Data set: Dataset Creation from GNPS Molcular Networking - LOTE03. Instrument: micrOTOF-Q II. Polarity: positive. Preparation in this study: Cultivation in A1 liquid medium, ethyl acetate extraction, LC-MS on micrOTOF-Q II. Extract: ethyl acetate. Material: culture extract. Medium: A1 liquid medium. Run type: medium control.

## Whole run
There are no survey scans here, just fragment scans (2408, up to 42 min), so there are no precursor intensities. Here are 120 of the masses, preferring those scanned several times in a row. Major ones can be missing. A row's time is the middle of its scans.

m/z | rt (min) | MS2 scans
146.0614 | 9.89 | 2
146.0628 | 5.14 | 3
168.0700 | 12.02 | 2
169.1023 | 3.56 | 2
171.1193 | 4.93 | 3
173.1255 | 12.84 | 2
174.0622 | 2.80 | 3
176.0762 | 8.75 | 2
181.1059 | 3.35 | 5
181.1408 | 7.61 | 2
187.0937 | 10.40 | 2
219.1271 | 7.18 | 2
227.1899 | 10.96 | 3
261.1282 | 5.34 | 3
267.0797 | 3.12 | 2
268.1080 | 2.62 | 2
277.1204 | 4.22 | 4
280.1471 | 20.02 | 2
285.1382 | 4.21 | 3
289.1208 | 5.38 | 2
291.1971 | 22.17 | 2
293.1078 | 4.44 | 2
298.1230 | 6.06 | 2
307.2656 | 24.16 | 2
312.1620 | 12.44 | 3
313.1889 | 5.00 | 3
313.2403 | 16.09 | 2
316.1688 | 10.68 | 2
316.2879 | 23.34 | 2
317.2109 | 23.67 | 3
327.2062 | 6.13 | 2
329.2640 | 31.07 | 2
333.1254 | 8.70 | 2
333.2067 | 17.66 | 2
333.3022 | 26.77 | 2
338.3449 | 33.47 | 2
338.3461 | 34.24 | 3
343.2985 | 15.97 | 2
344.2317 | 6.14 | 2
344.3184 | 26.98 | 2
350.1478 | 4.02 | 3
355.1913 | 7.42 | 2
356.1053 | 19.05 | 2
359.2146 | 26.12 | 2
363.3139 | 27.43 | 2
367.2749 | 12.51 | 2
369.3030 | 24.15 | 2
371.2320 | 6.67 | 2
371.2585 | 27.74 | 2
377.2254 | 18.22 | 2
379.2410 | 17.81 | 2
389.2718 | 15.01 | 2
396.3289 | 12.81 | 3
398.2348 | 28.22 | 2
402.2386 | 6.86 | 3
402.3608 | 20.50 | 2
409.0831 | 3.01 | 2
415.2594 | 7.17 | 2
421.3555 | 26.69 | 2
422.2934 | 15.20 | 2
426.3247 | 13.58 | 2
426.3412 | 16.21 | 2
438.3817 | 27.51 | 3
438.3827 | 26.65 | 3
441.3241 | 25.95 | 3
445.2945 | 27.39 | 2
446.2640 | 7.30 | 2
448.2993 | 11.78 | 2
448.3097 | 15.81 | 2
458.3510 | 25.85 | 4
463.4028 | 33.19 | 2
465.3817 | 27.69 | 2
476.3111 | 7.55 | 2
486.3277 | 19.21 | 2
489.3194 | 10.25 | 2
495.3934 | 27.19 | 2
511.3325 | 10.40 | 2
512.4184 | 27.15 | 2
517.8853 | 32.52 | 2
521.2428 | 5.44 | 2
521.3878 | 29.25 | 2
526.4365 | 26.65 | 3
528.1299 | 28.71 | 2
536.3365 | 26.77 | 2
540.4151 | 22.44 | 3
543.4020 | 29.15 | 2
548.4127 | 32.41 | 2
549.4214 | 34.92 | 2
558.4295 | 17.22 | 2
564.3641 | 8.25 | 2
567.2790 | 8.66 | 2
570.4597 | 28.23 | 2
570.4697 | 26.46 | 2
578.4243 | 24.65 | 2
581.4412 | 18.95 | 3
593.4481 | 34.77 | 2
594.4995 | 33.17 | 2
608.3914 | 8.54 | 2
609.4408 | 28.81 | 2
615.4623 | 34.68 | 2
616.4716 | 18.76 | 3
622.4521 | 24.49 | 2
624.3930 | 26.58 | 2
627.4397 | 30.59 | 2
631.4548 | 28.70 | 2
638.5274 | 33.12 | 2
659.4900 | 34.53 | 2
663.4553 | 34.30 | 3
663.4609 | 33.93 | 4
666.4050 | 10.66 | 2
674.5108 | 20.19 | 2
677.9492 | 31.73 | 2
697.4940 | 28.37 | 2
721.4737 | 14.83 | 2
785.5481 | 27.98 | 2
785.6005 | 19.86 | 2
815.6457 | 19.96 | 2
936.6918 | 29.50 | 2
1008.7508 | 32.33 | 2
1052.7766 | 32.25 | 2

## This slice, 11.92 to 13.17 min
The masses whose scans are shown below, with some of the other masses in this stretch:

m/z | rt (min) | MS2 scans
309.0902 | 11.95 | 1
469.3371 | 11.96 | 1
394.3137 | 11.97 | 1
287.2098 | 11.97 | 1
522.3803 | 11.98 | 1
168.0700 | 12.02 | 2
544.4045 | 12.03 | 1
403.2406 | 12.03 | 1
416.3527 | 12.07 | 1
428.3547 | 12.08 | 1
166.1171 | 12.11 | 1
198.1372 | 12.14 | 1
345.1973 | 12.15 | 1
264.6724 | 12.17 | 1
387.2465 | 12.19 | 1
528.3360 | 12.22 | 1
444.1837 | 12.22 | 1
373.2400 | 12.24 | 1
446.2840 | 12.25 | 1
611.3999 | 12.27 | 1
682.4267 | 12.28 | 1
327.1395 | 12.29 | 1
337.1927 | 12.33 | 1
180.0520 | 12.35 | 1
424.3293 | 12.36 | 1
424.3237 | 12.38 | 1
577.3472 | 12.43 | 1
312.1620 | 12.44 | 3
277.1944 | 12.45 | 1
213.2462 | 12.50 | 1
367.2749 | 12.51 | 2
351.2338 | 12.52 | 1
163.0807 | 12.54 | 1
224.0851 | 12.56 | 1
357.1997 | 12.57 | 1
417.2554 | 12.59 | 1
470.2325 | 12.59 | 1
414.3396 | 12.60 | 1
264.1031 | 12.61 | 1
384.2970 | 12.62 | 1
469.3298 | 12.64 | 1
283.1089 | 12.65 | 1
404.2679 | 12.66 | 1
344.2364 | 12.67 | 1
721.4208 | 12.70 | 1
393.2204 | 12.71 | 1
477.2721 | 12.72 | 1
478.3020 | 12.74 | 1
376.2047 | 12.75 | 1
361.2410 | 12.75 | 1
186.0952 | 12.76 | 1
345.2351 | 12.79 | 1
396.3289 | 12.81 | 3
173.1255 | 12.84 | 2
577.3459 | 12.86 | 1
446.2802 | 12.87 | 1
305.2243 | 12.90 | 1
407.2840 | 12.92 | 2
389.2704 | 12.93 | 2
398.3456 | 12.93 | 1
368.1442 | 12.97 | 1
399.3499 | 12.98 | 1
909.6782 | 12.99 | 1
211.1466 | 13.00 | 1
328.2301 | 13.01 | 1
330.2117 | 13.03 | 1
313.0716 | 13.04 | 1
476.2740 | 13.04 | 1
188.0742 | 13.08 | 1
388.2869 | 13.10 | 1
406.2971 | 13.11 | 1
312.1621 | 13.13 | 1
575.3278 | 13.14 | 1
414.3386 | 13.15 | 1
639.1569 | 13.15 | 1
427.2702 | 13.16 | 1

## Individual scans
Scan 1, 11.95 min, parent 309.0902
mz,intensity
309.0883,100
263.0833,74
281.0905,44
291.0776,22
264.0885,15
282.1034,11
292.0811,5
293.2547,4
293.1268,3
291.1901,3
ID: [M+H]+ of C17H12N2O4; best candidate, uncertain: Flazin, O=C(O)c1cc2c([nH]c3ccccc32)c(-c2ccc(CO)o2)n1.
Peaks: 309.0883: C17H13N2O4+ (precursor) | 291.0776: C17H11N2O3+ (loss of H2O) | 281.0905: C16H13N2O3+ (loss of CO) | 263.0833: C16H11N2O2+ (loss of CH2O2)
Ranked candidates for C17H12N2O4 [M+H]+: Flazin, O=C(O)c1cc2c([nH]c3ccccc32)c(-c2ccc(CO)o2)n1, p=67% | O=C(O)c1ccc2c(=O)n3c(c(O)c2n1)-c1ccccc1CC3, p=5% | none of these, p=28%

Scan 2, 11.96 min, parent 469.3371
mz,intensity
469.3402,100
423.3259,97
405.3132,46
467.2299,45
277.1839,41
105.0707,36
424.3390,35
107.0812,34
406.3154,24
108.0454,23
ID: Neutral losses: CH2O2 to 423.3259. Low-mass fragments fit 108.0454 C6H6NO+, 107.0812 C3H11N2O2+, 105.0707 C8H9+.

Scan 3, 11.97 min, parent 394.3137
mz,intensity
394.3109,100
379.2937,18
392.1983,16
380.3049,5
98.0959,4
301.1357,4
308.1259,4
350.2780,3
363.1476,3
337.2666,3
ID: Low-mass fragments fit 98.0959 C6H12N+.

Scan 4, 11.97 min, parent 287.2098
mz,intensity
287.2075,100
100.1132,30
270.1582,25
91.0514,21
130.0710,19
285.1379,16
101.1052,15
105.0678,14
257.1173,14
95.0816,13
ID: Low-mass fragments fit 100.1132 C6H14N+.

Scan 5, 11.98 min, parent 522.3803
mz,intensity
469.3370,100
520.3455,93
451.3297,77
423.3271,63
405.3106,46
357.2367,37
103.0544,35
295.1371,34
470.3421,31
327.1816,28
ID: Low-mass fragments fit 103.0544 C8H7+.

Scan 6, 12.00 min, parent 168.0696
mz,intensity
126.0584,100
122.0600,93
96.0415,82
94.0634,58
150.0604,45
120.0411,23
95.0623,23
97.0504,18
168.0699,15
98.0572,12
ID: Neutral losses: C2H2O to 126.0584.

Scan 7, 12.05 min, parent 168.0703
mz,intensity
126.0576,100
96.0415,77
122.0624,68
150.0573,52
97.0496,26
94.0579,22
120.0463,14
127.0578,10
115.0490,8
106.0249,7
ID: Neutral losses: C2H2O to 126.0576, CH2O2 to 122.0624.

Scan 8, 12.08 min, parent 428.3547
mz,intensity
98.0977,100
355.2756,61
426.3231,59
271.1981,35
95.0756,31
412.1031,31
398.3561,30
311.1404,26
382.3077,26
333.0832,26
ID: Neutral losses: C2H6O to 382.3077. Low-mass fragments fit 98.0977 C6H12N+.

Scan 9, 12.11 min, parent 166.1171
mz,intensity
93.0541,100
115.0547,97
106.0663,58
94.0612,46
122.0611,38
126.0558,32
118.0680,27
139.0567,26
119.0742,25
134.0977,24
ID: Low-mass fragments fit 93.0541 C3H9O3+.

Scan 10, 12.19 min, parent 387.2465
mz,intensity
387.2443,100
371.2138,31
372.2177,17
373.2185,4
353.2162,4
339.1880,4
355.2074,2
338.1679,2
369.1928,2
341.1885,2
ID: Likely formula C26H30N2O ([M+H]+, ion C26H31N2O+).
Peaks: 387.2443: C26H31N2O+ (precursor) | 372.2177: C25H28N2O+• | 371.2138: C25H27N2O+ (loss of CH4) | 353.2162: C26H27N+• | 341.1885: C25H25O+ (loss of CH6N2) | 339.1880: C24H23N2+

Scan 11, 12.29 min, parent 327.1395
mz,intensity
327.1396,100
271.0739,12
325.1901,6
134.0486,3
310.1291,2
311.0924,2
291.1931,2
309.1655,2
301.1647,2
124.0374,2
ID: Neutral losses: C4H8 to 271.0739.

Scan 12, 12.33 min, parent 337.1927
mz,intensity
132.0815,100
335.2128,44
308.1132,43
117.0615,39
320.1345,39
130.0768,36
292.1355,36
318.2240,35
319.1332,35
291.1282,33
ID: Tentative composition C21H25N2O2+. Some main peaks are unassigned, so the spectrum may be mixed.

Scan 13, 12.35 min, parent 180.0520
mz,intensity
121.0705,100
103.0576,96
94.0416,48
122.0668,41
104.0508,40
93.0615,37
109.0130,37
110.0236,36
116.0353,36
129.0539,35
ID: Neutral losses: CH2O2 + H2O to 116.0353. Low-mass fragments fit 110.0236 C5H4NO2+.

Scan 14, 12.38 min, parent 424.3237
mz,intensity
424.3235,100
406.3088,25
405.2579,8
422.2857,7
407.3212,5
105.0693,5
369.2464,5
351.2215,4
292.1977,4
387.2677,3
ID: Tentative composition C28H42NO2+.
Peaks: 424.3235: C28H42NO2+ (precursor) | 407.3212: C28H41NO+• | 406.3088: C28H40NO+ (loss of H2O) | 105.0693: C8H9+

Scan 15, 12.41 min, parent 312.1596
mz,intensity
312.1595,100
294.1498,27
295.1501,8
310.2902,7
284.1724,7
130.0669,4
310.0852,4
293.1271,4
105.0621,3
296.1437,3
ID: Tentative composition C19H22NO3+. This scan alone may not settle the call.

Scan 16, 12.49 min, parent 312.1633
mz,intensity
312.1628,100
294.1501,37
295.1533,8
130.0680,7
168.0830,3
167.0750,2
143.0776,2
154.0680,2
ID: Neutral losses: H2O to 294.1501. Formula candidates: C14H27NNaO3S+ 0.09.

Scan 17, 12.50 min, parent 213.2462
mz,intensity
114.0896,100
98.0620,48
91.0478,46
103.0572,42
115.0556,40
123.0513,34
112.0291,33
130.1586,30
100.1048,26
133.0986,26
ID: No annotation.

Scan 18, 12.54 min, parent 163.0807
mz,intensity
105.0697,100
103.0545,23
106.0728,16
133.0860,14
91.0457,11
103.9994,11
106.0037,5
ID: No confident match or formula.

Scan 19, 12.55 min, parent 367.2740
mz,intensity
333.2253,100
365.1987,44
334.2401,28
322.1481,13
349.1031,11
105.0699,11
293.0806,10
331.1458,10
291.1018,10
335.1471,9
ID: Low-mass fragments fit 105.0699 C8H9+.

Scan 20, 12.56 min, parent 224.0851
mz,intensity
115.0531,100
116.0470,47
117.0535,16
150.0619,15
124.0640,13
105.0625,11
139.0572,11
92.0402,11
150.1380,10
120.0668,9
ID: Neutral losses: C5H8O4 to 92.0402.

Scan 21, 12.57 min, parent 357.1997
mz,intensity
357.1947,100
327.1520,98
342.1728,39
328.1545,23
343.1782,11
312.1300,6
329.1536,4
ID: Formula candidates: C24H25N2O+ 0.58; C23H30ClO+ 0.10; C22H30O2P+ 0.09. If right, neutral C24H24N2O, [M+H]+.

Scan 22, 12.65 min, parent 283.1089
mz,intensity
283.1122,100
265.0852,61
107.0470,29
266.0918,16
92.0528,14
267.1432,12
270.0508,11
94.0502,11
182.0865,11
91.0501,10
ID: No confident match or formula.

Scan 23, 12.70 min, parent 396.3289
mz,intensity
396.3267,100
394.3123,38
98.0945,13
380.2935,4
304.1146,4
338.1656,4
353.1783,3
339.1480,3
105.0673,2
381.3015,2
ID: Tentative composition C27H42NO+.

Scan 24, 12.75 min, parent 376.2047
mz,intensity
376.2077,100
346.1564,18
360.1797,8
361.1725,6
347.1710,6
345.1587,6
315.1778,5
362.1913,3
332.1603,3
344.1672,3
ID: Neutral losses: CH5N to 345.1587.

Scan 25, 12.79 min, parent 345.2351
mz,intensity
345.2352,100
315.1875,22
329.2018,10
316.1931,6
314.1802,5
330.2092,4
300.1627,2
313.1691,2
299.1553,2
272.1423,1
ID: Tentative composition C24H29N2+.
Peaks: 345.2352: C24H29N2+ (precursor) | 330.2092: C23H26N2+• | 329.2018: C23H25N2+ (loss of CH4) | 315.1875: C22H23N2+ (loss of C2H6) | 272.1423: C20H18N+ (loss of C4H11N)

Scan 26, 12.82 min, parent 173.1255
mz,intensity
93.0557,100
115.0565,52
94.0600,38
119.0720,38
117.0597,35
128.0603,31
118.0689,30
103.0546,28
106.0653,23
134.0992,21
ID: Unassigned.

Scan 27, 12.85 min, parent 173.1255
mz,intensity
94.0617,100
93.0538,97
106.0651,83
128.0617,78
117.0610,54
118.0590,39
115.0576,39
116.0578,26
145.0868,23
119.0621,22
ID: Neutral losses: C4H8 to 117.0610.

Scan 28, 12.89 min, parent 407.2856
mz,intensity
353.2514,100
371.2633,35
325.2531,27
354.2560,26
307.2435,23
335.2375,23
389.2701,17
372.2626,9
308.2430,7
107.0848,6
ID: Neutral losses: H2O to 389.2701, 2 H2O to 371.2633, 3 H2O to 353.2514.

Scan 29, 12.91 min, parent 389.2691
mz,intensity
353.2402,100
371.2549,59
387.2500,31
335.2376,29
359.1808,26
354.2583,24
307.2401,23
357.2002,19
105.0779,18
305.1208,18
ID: Tentative composition C24H37O4+. This scan alone may not settle the call.

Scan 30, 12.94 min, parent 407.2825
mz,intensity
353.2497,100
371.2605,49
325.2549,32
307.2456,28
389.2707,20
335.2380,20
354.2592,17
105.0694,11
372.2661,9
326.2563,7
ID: [M+H]+ of C24H38O5; probably 3-alpha-7-beta-12-keto, CC(CCC(=O)O)C1CCC2C3C(O)CC4CC(O)CCC4(C)C3CC(=O)C12C or a near isomer.
Peaks: 389.2707: C24H37O4+ (loss of H2O) | 371.2605: C24H35O3+ (loss of 2 H2O) | 353.2497: C24H33O2+ (loss of 3 H2O) | 335.2380: C24H31O+ | 325.2549: C23H33O+ | 105.0694: C8H9+
Ranked candidates for C24H38O5 [M+H]+: 3-alpha-7-beta-12-keto, CC(CCC(=O)O)C1CCC2C3C(O)CC4CC(O)CCC4(C)C3CC(=O)C12C, p=31% | 3alpha,12beta-Dihydroxy-11-oxo-5beta-cholan-24-oic Acid, CC(CCC(=O)O)C1CCC2C3CCC4CC(O)CCC4(C)C3C(=O)C(O)C12C, p=4% | 3alpha,9alpha-Dihydroxy-11-oxo-5beta-cholan-24-oic Acid, CC(CCC(=O)O)C1CCC2C3CCC4CC(O)CCC4(C)C3(O)C(=O)CC12C, p=3% | CC(CCC(=O)O)C1CCC2C3C(O)C(=O)C4CC(O)CCC4(C)C3CCC12C, p=3% | none of these, p=59%

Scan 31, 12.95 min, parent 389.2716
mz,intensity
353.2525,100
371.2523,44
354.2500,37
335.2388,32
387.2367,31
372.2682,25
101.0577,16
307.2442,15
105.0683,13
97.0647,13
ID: Elutes with scan 30, and together they fit one molecule, C24H38O5, as [M+H]+ there and [M+H-H2O]+ here. So this ion is probably C24H37O4+.

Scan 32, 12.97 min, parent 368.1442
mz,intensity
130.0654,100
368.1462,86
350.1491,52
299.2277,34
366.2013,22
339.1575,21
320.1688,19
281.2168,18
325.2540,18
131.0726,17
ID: Low-mass fragments fit 130.0654 C9H8N+. Often a marker: 130.0654 (indole methylene); isomers are possible.

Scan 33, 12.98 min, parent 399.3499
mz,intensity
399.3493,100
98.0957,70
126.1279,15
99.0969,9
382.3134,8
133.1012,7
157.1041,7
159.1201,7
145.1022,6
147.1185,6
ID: Low-mass fragments fit 145.1022 C11H13+, 133.1012 C10H13+, 126.1279 C8H16N+, 98.0957 C6H12N+.

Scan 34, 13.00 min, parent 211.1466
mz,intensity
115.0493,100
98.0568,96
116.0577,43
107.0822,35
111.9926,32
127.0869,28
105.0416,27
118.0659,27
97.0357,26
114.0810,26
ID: No annotation.

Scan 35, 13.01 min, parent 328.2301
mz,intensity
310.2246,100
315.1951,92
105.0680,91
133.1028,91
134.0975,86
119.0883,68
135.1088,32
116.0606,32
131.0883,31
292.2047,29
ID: Likely formula C21H29NO2 ([M+H]+, ion C21H30NO2+). Some main peaks are unassigned, so the spectrum may be mixed.

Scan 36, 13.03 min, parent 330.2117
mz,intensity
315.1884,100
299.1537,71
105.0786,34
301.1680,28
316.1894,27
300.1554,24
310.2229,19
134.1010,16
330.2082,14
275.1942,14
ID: Formula candidates: C17H32NO3S+ 0.14.

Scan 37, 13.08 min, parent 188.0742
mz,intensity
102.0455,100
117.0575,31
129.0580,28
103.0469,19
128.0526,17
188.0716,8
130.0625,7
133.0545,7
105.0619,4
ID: Neutral losses: C2H4O2 to 128.0526. Formula candidates: C8H14NO2S+ 0.09.

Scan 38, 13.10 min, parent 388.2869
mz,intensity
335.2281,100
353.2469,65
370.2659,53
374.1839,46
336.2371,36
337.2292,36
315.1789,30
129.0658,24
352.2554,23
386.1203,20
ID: Tentative composition C24H38NO3+. Some main peaks are unassigned, so the spectrum may be mixed.

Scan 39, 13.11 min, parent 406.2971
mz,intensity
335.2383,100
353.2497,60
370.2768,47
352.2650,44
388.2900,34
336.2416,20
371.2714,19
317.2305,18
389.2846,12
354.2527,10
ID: Tentative composition C24H40NO4+.
Peaks: 370.2768: C24H36NO2+ (loss of 2 H2O) | 353.2497: C24H33O2+ (loss of 2 H2O + NH3) | 352.2650: C24H34NO+ (loss of 3 H2O) | 335.2383: C24H31O+
Ranked candidates for C24H39NO4 [M+H]+: CC(CCC(N)=O)C1CCC2C3C(=O)CC4CC(O)CCC4(C)C3CC(O)C12C (in silico), p=18% | none of these, p=82%

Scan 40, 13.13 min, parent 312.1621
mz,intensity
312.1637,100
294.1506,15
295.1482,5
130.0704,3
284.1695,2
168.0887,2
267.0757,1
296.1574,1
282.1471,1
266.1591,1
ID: Neutral losses: H2O to 294.1506. Formula candidates: C11H26N3O5S+ 0.18.

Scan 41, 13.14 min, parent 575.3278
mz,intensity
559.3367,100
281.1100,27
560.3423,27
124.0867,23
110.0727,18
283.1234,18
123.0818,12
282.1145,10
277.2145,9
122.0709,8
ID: Low-mass fragments fit 123.0818 C8H11O+, 122.0709 C6H8N3+.

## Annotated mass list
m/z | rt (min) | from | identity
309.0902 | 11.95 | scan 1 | tentatively Flazin, C17H12N2O4 [M+H]+
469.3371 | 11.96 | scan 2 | not assigned
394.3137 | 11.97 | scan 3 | not assigned
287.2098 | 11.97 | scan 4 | not assigned
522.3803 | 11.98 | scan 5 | not assigned
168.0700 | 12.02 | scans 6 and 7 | not assigned
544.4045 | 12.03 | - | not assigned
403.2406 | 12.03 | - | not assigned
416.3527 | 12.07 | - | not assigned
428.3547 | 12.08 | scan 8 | not assigned
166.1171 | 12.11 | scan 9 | not assigned
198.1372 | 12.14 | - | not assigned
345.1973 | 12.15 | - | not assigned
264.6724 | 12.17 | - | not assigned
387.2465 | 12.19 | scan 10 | probably C26H30N2O [M+H]+
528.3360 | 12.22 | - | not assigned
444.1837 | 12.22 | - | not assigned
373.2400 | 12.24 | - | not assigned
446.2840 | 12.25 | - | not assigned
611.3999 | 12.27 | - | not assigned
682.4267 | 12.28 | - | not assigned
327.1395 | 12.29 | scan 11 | not assigned
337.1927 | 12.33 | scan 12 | tentatively C21H25N2O2+ (the spectrum may be mixed)
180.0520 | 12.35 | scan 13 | not assigned
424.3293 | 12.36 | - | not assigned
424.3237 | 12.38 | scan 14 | tentatively C28H42NO2+
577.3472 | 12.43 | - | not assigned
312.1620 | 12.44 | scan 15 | tentatively C19H22NO3+
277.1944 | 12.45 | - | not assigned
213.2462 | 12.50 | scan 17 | not assigned
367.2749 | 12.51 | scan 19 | not assigned
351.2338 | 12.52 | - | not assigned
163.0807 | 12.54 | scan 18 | not assigned
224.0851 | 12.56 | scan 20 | not assigned
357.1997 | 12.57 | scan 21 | not assigned
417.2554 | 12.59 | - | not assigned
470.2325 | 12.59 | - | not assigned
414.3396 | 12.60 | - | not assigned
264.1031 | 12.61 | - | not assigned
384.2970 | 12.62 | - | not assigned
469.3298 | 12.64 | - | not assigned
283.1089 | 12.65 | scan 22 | not assigned
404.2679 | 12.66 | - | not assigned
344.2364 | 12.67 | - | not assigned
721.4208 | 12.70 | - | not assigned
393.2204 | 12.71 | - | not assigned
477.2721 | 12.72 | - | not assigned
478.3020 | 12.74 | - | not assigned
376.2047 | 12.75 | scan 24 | not assigned
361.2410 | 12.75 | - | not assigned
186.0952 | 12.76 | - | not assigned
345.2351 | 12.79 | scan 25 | tentatively C24H29N2+
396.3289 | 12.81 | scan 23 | tentatively C27H42NO+
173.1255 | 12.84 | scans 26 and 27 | not assigned
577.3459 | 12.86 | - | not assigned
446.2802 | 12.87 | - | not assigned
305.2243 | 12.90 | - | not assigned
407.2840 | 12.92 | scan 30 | likely 3-alpha-7-beta-12-keto or an isomer, C24H38O5 [M+H]+
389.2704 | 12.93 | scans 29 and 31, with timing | probably [M+H-H2O]+ of the molecule that gives 407.2840 (likely 3-alpha-7-beta-12-keto or an isomer)
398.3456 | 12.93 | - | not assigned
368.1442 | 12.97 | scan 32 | not assigned
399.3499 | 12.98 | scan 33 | not assigned
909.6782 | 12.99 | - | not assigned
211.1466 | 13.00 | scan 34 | not assigned
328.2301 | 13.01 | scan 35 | probably C21H29NO2 [M+H]+ (the spectrum may be mixed)
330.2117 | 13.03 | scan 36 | not assigned
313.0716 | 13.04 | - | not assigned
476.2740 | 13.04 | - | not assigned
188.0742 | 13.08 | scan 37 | not assigned
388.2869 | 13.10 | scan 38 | tentatively C24H38NO3+ (the spectrum may be mixed)
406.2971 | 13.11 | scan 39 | tentatively C24H40NO4+
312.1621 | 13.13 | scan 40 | not assigned
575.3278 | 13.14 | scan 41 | not assigned
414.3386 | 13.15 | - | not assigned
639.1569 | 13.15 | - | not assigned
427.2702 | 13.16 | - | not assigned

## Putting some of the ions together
- At 12.92 min, 2 masses probably come from one molecule, likely 3-alpha-7-beta-12-keto or an isomer (C24H38O5): 407.2840 [M+H]+ and 389.2704 [M+H-H2O]+.